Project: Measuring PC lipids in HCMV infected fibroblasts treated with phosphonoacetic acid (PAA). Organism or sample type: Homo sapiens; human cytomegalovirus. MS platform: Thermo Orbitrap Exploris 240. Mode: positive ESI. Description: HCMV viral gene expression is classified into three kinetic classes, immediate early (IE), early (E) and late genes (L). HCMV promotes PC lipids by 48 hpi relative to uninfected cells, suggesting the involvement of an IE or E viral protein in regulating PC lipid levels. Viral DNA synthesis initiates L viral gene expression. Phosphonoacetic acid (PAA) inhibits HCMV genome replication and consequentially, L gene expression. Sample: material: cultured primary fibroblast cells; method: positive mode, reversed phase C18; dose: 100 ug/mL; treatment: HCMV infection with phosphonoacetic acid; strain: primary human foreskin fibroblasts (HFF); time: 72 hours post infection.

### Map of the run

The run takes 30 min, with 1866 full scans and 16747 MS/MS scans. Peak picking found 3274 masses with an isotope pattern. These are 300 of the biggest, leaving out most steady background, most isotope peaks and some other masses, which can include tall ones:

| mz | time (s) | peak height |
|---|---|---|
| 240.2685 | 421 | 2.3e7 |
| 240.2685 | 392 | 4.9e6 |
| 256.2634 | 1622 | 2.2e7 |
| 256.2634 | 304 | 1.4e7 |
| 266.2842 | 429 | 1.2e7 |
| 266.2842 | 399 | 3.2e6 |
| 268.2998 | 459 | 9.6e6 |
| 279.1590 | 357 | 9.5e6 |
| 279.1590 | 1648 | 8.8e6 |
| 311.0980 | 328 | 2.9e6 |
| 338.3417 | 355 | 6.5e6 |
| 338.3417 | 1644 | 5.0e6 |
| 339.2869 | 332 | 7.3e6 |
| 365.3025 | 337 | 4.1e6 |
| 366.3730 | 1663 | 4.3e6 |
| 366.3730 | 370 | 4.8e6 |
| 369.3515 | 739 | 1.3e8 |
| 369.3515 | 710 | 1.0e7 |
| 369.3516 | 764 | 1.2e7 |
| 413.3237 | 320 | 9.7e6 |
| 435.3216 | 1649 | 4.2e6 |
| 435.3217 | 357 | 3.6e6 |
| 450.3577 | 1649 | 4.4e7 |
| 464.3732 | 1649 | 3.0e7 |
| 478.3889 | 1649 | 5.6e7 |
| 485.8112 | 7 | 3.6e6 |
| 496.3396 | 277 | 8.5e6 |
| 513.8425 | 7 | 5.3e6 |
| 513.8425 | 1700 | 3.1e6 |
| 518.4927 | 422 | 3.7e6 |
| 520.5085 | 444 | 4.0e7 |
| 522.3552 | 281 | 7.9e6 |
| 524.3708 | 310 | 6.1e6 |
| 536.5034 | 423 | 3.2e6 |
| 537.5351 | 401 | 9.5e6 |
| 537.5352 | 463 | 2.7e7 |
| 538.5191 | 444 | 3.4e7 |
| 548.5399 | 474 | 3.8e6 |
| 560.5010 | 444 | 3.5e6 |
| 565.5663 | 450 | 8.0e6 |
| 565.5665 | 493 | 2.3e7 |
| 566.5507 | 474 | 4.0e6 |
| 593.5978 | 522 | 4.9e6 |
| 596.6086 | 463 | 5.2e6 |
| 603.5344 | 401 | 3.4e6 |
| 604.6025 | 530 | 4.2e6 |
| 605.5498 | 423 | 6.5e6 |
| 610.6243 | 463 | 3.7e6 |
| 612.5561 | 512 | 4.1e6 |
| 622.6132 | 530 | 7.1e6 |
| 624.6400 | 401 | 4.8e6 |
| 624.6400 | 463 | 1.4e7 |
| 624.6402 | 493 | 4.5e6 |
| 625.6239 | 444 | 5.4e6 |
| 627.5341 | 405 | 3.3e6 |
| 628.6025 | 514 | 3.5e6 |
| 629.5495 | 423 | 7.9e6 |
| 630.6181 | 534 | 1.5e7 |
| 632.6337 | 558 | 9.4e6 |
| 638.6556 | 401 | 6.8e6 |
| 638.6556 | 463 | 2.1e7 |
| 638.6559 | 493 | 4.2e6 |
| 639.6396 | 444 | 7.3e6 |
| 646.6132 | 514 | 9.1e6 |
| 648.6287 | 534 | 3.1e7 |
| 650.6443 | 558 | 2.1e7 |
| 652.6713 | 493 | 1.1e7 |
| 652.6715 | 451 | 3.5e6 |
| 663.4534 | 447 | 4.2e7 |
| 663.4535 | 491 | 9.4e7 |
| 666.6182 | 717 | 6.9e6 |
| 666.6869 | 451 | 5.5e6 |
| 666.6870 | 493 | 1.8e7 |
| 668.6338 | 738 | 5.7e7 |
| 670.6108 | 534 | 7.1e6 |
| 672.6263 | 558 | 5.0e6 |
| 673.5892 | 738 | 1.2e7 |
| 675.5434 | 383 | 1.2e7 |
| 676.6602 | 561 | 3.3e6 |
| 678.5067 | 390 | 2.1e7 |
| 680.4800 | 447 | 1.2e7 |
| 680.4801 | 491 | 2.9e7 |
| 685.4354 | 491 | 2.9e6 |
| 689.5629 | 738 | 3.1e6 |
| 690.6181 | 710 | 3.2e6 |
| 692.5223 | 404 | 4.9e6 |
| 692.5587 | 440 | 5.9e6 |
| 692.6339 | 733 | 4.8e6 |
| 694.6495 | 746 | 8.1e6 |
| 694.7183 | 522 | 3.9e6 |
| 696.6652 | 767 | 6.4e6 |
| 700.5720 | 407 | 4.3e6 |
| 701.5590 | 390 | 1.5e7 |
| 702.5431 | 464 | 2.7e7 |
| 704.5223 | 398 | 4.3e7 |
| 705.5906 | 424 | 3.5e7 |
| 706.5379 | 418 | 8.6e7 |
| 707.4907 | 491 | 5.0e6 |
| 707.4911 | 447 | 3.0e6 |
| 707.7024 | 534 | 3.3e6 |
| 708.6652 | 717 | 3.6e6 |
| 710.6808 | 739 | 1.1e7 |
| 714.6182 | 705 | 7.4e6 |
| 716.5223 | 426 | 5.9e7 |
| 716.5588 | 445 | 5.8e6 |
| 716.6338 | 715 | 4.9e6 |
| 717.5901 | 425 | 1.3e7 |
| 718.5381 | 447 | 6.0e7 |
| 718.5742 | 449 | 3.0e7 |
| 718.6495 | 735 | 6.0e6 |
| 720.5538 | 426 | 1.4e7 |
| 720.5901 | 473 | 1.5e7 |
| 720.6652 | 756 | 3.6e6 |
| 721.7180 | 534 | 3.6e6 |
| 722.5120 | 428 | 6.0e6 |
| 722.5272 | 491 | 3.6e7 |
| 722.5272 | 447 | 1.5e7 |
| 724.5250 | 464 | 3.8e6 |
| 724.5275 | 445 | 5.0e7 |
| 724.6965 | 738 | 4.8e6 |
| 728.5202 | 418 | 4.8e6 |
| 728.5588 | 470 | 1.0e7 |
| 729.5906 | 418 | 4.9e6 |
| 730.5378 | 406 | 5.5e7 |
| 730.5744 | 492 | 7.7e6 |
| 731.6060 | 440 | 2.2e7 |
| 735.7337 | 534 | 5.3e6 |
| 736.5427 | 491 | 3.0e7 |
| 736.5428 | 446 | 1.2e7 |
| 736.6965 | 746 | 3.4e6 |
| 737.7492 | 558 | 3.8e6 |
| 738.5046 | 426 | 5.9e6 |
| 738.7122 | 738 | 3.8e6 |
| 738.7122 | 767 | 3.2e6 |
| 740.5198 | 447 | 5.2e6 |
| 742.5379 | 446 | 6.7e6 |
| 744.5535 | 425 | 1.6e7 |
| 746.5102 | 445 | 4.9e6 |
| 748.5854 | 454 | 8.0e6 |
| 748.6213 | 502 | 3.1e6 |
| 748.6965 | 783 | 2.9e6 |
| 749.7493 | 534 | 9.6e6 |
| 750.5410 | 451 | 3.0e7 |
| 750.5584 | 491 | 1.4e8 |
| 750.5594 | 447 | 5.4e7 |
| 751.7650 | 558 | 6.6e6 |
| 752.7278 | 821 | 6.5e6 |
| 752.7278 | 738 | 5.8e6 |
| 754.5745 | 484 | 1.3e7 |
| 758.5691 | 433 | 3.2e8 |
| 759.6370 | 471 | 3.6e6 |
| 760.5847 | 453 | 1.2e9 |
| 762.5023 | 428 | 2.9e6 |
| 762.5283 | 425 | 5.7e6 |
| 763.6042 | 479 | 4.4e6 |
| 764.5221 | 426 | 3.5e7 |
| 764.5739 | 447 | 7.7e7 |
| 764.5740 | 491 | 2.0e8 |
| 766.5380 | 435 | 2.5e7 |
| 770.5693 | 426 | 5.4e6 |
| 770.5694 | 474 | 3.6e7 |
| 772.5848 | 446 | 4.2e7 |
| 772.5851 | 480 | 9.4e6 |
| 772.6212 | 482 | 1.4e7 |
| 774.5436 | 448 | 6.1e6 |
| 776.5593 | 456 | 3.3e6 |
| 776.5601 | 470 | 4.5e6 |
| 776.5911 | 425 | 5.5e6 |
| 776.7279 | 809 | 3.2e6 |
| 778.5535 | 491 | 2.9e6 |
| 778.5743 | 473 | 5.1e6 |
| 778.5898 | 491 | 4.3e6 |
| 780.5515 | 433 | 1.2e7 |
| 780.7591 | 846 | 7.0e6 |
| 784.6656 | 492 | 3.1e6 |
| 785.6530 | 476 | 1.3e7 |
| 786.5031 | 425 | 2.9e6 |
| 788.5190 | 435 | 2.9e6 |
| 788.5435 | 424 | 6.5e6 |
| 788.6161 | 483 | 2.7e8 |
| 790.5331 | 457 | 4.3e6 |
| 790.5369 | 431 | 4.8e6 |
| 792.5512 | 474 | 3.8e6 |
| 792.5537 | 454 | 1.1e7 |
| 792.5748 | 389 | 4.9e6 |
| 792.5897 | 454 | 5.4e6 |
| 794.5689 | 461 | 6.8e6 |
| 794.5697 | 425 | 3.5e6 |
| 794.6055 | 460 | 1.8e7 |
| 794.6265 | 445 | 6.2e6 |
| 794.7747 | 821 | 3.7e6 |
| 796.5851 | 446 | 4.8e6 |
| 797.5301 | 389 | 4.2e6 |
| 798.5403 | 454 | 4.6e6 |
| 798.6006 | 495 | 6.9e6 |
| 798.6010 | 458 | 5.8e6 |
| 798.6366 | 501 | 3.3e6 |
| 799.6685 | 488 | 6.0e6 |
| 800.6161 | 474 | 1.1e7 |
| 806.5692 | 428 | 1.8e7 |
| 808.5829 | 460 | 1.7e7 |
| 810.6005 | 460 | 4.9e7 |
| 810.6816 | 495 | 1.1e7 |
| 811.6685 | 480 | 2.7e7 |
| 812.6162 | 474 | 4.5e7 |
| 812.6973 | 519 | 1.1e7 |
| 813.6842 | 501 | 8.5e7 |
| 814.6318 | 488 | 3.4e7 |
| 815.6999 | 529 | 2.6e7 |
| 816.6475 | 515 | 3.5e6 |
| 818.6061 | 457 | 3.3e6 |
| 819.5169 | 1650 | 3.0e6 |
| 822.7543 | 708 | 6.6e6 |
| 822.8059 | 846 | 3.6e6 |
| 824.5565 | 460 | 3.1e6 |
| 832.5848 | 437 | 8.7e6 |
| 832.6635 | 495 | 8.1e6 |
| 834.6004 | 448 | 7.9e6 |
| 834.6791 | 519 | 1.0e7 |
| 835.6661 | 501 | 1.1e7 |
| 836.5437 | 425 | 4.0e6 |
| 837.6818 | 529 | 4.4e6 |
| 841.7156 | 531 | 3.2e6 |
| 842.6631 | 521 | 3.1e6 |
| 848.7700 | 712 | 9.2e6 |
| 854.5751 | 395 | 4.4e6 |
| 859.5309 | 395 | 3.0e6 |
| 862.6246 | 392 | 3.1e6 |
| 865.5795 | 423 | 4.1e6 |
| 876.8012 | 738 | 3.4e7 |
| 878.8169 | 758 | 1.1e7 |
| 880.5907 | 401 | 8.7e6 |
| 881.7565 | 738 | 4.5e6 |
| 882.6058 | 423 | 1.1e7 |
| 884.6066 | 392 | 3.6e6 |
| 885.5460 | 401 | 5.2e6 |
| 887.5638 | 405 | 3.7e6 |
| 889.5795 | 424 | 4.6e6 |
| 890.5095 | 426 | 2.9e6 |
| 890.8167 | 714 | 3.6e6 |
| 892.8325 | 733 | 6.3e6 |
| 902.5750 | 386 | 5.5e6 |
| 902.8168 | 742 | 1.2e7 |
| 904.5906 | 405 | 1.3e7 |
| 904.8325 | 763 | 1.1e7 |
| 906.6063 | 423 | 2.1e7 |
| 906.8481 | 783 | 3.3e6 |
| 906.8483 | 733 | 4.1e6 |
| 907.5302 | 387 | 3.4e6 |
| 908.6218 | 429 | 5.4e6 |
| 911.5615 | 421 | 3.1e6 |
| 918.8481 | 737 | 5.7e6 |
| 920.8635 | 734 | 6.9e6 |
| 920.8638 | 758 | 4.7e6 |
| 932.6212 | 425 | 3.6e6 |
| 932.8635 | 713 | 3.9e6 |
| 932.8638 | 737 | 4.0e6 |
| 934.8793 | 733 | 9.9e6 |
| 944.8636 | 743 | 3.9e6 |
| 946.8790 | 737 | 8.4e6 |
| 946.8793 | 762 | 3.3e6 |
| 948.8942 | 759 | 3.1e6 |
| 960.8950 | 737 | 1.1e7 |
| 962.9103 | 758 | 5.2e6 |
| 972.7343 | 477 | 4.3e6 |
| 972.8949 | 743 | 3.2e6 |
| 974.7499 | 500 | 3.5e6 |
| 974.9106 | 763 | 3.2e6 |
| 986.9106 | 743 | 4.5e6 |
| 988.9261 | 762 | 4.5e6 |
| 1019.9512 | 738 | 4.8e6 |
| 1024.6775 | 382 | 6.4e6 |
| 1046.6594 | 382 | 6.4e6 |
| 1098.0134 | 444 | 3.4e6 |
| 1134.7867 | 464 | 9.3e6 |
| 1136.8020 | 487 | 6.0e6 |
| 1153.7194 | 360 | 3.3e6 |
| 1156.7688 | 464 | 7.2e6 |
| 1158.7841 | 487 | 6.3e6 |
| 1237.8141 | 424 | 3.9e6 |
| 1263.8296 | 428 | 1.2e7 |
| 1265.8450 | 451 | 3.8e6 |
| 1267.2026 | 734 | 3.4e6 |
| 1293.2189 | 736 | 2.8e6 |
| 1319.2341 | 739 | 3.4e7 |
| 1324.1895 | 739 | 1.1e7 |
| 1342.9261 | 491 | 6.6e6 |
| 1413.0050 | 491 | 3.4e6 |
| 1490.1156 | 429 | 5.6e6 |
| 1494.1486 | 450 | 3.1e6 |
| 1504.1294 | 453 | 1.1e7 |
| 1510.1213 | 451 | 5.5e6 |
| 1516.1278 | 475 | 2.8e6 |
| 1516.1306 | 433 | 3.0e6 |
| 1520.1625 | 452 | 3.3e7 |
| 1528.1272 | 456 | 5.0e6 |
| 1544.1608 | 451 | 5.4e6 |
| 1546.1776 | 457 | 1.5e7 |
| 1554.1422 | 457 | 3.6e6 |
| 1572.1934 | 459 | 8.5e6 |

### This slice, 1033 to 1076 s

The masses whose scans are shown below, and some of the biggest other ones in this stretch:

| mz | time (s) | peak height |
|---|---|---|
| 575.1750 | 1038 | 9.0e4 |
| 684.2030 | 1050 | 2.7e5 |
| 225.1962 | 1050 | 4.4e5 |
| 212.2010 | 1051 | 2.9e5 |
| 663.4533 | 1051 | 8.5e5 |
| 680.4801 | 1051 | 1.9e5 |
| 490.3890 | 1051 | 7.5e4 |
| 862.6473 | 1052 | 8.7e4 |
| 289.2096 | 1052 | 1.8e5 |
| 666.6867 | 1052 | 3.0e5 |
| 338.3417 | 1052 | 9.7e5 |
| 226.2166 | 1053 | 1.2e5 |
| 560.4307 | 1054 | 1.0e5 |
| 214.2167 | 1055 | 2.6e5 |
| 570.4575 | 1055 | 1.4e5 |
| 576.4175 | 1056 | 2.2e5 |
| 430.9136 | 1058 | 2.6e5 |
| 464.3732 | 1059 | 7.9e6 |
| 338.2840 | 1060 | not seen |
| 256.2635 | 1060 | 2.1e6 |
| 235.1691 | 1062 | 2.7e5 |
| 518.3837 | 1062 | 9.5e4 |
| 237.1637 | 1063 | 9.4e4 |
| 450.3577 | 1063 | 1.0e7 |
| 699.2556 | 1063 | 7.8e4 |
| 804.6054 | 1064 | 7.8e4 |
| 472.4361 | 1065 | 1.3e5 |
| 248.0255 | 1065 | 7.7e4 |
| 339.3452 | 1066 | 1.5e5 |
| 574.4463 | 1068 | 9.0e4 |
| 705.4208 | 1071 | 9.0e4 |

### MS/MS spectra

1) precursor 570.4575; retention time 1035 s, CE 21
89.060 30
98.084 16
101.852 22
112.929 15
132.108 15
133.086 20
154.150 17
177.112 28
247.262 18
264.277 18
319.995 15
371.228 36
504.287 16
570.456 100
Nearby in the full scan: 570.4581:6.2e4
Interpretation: Best ion formula, uncertain: C29H64NO9+. This spectrum alone may not be enough to confirm it.

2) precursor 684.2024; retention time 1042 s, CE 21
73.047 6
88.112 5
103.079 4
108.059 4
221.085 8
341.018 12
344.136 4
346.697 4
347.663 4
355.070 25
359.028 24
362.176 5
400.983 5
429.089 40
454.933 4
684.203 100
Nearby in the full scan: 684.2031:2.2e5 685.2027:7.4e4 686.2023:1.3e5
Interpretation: Likely siloxane background ion.

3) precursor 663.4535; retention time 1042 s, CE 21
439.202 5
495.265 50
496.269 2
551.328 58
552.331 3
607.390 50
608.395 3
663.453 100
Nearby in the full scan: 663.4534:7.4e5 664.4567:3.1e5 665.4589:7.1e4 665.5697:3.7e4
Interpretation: Likely Tris(2,4-di-tert-butylphenyl)phosphate, CC(C)(C)c1ccc(OP(=O)(Oc2ccc(C(C)(C)C)cc2C(C)(C)C)Oc2ccc(C(C)(C)C)cc2C(C)(C)C)c(C(C)(C)C)c1 or a close isomer (C42H63O4P, [M+H]+). Class: Organic phosphoric acids and derivatives.
Chance of each structure for C42H63O4P [M+H]+: Tris(2,4-di-tert-butylphenyl)phosphate, CC(C)(C)c1ccc(OP(=O)(Oc2ccc(C(C)(C)C)cc2C(C)(C)C)Oc2ccc(C(C)(C)C)cc2C(C)(C)C)c(C(C)(C)C)c1: 0.40; tris(3,5-ditert-butylphenyl) phosphate, CC(C)(C)c1cc(OP(=O)(Oc2cc(C(C)(C)C)cc(C(C)(C)C)c2)Oc2cc(C(C)(C)C)cc(C(C)(C)C)c2)cc(C(C)(C)C)c1: 0.04; something else: 0.56
Assigned peaks: m/z 439.202 C26H32O4P+; m/z 495.265 C30H40O4P+; m/z 551.328 C34H48O4P+; m/z 607.390 C38H56O4P+ (loss of C4H8); m/z 663.453 C42H64O4P+ (precursor)

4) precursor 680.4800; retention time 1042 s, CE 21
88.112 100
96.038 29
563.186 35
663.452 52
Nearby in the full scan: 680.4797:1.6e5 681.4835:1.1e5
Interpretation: Composition C42H67NO4P+; not identified further. Another ion of the same compound would help confirm this.
Assigned peaks: m/z 663.452 C42H64O4P+ (loss of NH3)

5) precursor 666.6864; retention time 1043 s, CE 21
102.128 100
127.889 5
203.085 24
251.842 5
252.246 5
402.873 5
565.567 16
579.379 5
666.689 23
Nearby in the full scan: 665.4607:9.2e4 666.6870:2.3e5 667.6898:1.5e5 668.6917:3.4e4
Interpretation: Candidate ion formulas, none certain: C42H88N3O2+ 0.22.

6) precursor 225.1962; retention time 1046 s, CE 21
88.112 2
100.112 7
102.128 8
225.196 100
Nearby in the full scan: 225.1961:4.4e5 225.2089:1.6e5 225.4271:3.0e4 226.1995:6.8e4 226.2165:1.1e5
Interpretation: C13H24N2O, seen as [M+H]+; assigned to Dicyclohexylurea, O=C(NC1CCCCC1)NC1CCCCC1. Class: Organic carbonic acids and derivatives.
Chance of each structure for C13H24N2O [M+H]+: Dicyclohexylurea, O=C(NC1CCCCC1)NC1CCCCC1: 0.92; something else: 0.08
Assigned peaks: m/z 88.112 C5H14N+; m/z 100.112 C6H14N+; m/z 102.128 C6H16N+; m/z 225.196 C13H25N2O+ (precursor)

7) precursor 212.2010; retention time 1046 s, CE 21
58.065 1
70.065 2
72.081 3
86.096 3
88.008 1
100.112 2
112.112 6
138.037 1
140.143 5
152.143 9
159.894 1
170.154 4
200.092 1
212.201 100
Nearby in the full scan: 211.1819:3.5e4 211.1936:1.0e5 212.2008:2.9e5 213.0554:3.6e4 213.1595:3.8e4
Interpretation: Composition C13H26NO+; not identified further.
Assigned peaks: m/z 58.065 C3H8N+; m/z 70.065 C4H8N+; m/z 72.081 C4H10N+; m/z 86.096 C5H12N+; m/z 100.112 C6H14N+; m/z 112.112 C7H14N+; m/z 140.143 C9H18N+ (loss of C4H8O); m/z 152.143 C10H18N+ (loss of C3H8O); m/z 170.154 C10H20NO+ (loss of C3H6); m/z 212.201 C13H26NO+ (precursor)

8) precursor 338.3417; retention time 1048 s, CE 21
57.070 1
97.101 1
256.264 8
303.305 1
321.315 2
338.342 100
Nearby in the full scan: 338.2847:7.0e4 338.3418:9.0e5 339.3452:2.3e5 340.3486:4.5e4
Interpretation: C22H44NO+; most likely C22H43NO as [M+H]+. No structure assigned.
Assigned peaks: m/z 57.070 C4H9+; m/z 97.101 C7H13+; m/z 256.264 C16H34NO+ (loss of C6H10); m/z 303.305 C22H39+ (loss of H2O + NH3); m/z 321.315 C22H41O+ (loss of NH3); m/z 338.342 C22H44NO+ (precursor)

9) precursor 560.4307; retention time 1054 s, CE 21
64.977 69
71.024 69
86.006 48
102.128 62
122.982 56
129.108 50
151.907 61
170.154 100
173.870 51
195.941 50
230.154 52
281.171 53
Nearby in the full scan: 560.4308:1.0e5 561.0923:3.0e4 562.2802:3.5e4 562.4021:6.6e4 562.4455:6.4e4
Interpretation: Best ion formula, uncertain: C34H58NO5+. A better scan would help confirm this. Much of the strong signal is not assigned to this ion.

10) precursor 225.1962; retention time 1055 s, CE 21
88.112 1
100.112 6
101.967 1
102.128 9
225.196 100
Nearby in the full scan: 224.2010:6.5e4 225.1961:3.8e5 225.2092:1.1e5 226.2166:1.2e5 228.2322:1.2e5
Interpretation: C13H24N2O, seen as [M+H]+; assigned to Dicyclohexylurea, O=C(NC1CCCCC1)NC1CCCCC1. Class: Organic carbonic acids and derivatives.
Chance of each structure for C13H24N2O [M+H]+: Dicyclohexylurea, O=C(NC1CCCCC1)NC1CCCCC1: 0.92; something else: 0.08
Assigned peaks: m/z 88.112 C5H14N+; m/z 100.112 C6H14N+; m/z 102.128 C6H16N+; m/z 225.196 C13H25N2O+ (precursor)

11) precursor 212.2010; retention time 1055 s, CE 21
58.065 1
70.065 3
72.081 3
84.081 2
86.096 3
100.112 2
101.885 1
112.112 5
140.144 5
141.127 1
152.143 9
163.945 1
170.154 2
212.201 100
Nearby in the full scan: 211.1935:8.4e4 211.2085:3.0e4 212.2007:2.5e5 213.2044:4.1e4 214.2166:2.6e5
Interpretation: Composition C13H26NO+; not identified further.
Assigned peaks: m/z 58.065 C3H8N+; m/z 70.065 C4H8N+; m/z 72.081 C4H10N+; m/z 84.081 C5H10N+; m/z 86.096 C5H12N+; m/z 100.112 C6H14N+; m/z 112.112 C7H14N+; m/z 140.144 C9H18N+ (loss of C4H8O); m/z 141.127 C9H17O+ (loss of C4H9N); m/z 152.143 C10H18N+ (loss of C3H8O); m/z 170.154 C10H20NO+ (loss of C3H6); m/z 212.201 C13H26NO+ (precursor)

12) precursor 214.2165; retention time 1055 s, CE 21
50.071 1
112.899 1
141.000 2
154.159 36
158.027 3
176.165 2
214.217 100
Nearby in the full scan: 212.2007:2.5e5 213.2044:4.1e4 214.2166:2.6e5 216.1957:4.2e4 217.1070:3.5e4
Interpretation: C13H28NO+; most likely C13H27NO as [M+H]+. No structure assigned.
Assigned peaks: m/z 154.159 C10H20N+ (loss of C3H8O); m/z 214.217 C13H28NO+ (precursor)

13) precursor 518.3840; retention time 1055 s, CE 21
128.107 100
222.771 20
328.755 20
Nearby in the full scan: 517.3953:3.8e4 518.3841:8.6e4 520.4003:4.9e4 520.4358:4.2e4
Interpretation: Composition C31H52NO5+; not identified further.
Assigned peaks: m/z 128.107 C7H14NO+

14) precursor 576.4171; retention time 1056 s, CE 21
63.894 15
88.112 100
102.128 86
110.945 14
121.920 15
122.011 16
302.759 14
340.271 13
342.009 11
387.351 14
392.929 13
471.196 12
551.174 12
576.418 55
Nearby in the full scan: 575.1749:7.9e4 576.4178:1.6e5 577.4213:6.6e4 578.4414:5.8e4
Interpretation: No confident match or formula.

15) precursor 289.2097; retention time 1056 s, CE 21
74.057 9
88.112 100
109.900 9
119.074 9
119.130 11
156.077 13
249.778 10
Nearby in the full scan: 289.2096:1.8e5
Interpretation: No confident match or formula.

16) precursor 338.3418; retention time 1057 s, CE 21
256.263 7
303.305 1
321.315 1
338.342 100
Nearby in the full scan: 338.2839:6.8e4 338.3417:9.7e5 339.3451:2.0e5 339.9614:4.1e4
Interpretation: Composition C22H44NO+; not identified further.
Assigned peaks: m/z 256.263 C16H34NO+ (loss of C6H10); m/z 303.305 C22H39+ (loss of H2O + NH3); m/z 321.315 C22H41O+ (loss of NH3); m/z 338.342 C22H44NO+ (precursor)

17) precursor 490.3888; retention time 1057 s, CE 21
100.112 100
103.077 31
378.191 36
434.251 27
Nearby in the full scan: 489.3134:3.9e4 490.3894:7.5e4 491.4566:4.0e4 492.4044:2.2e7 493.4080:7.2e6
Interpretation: Best ion formula, uncertain: C30H52NO4+.
Assigned peaks: m/z 100.112 C6H14N+

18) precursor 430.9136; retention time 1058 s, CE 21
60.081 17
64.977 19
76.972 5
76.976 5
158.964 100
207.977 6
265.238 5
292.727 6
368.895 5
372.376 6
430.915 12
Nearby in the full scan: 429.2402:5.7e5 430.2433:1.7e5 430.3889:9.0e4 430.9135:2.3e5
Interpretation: Likely salt cluster ion. A better scan would help confirm this. The spectrum may be mixed.

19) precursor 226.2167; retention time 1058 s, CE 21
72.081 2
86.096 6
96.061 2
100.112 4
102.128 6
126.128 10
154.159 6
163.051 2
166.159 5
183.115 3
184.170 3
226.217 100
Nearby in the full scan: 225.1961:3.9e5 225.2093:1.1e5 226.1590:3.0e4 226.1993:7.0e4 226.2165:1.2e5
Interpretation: Best ion formula, uncertain: C14H28NO+.
Assigned peaks: m/z 72.081 C4H10N+; m/z 86.096 C5H12N+; m/z 100.112 C6H14N+; m/z 102.128 C6H16N+; m/z 126.128 C8H16N+; m/z 154.159 C10H20N+ (loss of C4H8O); m/z 166.159 C11H20N+ (loss of C3H8O); m/z 184.170 C11H22NO+ (loss of C3H6); m/z 226.217 C14H28NO+ (precursor)

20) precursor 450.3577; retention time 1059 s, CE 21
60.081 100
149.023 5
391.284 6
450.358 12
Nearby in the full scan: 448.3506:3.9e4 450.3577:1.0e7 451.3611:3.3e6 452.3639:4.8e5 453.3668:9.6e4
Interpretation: Composition C27H48NO4+; not identified further.
Assigned peaks: m/z 60.081 C3H10N+; m/z 149.023 C8H5O3+; m/z 391.284 C24H39O4+ (loss of C3H9N); m/z 450.358 C27H48NO4+ (precursor)

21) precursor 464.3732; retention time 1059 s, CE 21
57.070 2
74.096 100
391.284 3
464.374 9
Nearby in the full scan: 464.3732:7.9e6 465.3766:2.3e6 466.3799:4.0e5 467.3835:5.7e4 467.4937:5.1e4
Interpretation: Best ion formula, uncertain: C28H50NO4+.
Assigned peaks: m/z 74.096 C4H12N+; m/z 464.374 C28H50NO4+ (precursor)

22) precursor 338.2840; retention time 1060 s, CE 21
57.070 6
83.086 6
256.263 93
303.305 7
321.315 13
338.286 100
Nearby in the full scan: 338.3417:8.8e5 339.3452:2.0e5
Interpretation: Not annotated.

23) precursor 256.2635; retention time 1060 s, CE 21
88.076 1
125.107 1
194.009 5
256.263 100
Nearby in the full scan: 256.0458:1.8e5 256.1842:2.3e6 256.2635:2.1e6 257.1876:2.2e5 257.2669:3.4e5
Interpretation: Composition C16H34NO+; not identified further. May be an in-source fragment. The spectrum may be mixed.

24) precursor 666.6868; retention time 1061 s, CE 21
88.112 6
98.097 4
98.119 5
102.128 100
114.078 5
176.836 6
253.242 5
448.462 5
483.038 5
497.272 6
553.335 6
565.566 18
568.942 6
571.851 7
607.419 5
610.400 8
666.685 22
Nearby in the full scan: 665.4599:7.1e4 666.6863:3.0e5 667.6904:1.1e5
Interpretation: Candidate ion formulas, none certain: C42H88N3O2+ 0.16.

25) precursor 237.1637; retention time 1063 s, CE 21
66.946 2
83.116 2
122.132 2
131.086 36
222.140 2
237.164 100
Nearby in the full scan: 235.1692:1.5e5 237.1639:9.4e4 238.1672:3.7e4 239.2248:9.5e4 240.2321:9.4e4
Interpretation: Composition C18H21+; not identified further.
Assigned peaks: m/z 131.086 C10H11+; m/z 237.164 C18H21+ (precursor)

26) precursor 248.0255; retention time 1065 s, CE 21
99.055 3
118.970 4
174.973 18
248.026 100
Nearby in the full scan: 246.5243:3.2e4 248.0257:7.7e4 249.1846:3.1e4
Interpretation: [M+H]+ of C8H10ClN3O2S; best candidate, uncertain: Thiamethoxam urea, CN1COCN(Cc2cnc(Cl)s2)C1=O. A better scan would help confirm this.
Chance of each structure for C8H10ClN3O2S [M+H]+: Thiamethoxam urea, CN1COCN(Cc2cnc(Cl)s2)C1=O: 0.65; something else: 0.35
Assigned peaks: m/z 99.055 C4H7N2O+; m/z 174.973 C5H4ClN2OS+ (loss of C3H7NO); m/z 248.026 C8H11ClN3O2S+ (precursor)

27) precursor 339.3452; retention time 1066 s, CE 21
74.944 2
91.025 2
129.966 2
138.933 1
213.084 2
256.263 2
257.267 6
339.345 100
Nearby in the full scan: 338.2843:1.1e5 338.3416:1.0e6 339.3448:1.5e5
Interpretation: Composition C22H44NO+; not identified further. What was isolated is the M+1 isotope of that ion.

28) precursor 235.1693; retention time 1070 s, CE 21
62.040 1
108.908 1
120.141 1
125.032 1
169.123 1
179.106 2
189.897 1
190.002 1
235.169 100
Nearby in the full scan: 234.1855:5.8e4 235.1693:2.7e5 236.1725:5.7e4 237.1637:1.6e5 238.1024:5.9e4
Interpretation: C15H23O2+; most likely C15H22O2 as [M+H]+. No structure assigned.

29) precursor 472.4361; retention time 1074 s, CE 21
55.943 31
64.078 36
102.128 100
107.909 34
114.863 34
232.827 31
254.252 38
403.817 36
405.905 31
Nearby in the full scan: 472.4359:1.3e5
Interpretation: Best ion formula, uncertain: C28H58NO4+. Much of the strong signal is not assigned to this ion.

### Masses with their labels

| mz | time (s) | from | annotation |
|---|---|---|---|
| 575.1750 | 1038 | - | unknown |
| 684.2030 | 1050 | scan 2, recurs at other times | probably a siloxane background ion (perhaps background, or a peak's tail) |
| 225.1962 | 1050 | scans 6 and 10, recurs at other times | Dicyclohexylurea, C13H24N2O [M+H]+, usually a lab contaminant (perhaps background, or a peak's tail) |
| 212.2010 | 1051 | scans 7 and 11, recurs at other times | C13H26NO+ (perhaps background, or a peak's tail) |
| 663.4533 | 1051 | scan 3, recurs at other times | likely Tris(2,4-di-tert-butylphenyl)phosphate or an isomer, C42H63O4P [M+H]+, usually a lab contaminant (perhaps background, or a peak's tail) |
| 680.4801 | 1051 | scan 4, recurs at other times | probably C42H67NO4P+ (perhaps background, or a peak's tail) |
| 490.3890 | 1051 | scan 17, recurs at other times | tentatively C30H52NO4+ (perhaps background, or a peak's tail) |
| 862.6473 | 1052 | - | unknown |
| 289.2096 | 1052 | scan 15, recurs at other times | unknown (perhaps background, or a peak's tail) |
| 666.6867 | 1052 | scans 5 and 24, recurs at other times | unknown (perhaps background, or a peak's tail) |
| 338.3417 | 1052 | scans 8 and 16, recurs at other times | probably C22H43NO [M+H]+ (perhaps background, or a peak's tail) |
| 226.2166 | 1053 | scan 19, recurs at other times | tentatively C14H28NO+ (perhaps background, or a peak's tail) |
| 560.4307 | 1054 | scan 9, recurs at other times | tentatively C34H58NO5+ (the spectrum may be mixed) (perhaps background, or a peak's tail) |
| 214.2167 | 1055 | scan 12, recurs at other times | probably C13H27NO [M+H]+ (perhaps background, or a peak's tail) |
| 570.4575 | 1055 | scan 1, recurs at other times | tentatively C29H64NO9+ (perhaps background, or a peak's tail) |
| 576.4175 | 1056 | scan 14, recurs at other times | unknown (perhaps background, or a peak's tail) |
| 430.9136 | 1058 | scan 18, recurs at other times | probably a salt cluster ion (perhaps background, or a peak's tail) |
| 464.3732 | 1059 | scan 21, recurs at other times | tentatively C28H50NO4+ (perhaps background, or a peak's tail) |
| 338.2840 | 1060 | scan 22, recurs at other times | unknown (perhaps background, or a peak's tail) |
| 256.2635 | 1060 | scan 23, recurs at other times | probably C16H34NO+ (the spectrum may be mixed) (perhaps background, or a peak's tail) |
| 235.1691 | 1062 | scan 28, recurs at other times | probably C15H22O2 [M+H]+ (perhaps background, or a peak's tail) |
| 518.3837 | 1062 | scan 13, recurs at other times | C31H52NO5+ (perhaps background, or a peak's tail) |
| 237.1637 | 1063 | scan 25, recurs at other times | C18H21+ (perhaps background, or a peak's tail) |
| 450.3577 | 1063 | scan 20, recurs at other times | C27H48NO4+ (perhaps background, or a peak's tail) |
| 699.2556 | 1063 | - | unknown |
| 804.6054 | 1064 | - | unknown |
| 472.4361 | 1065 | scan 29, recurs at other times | tentatively C28H58NO4+ (the spectrum may be mixed) (perhaps background, or a peak's tail) |
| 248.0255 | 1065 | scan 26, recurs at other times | tentatively Thiamethoxam urea, C8H10ClN3O2S [M+H]+ (perhaps background, or a peak's tail) |
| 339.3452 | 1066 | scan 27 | perhaps an isotope peak of C22H44NO+ |
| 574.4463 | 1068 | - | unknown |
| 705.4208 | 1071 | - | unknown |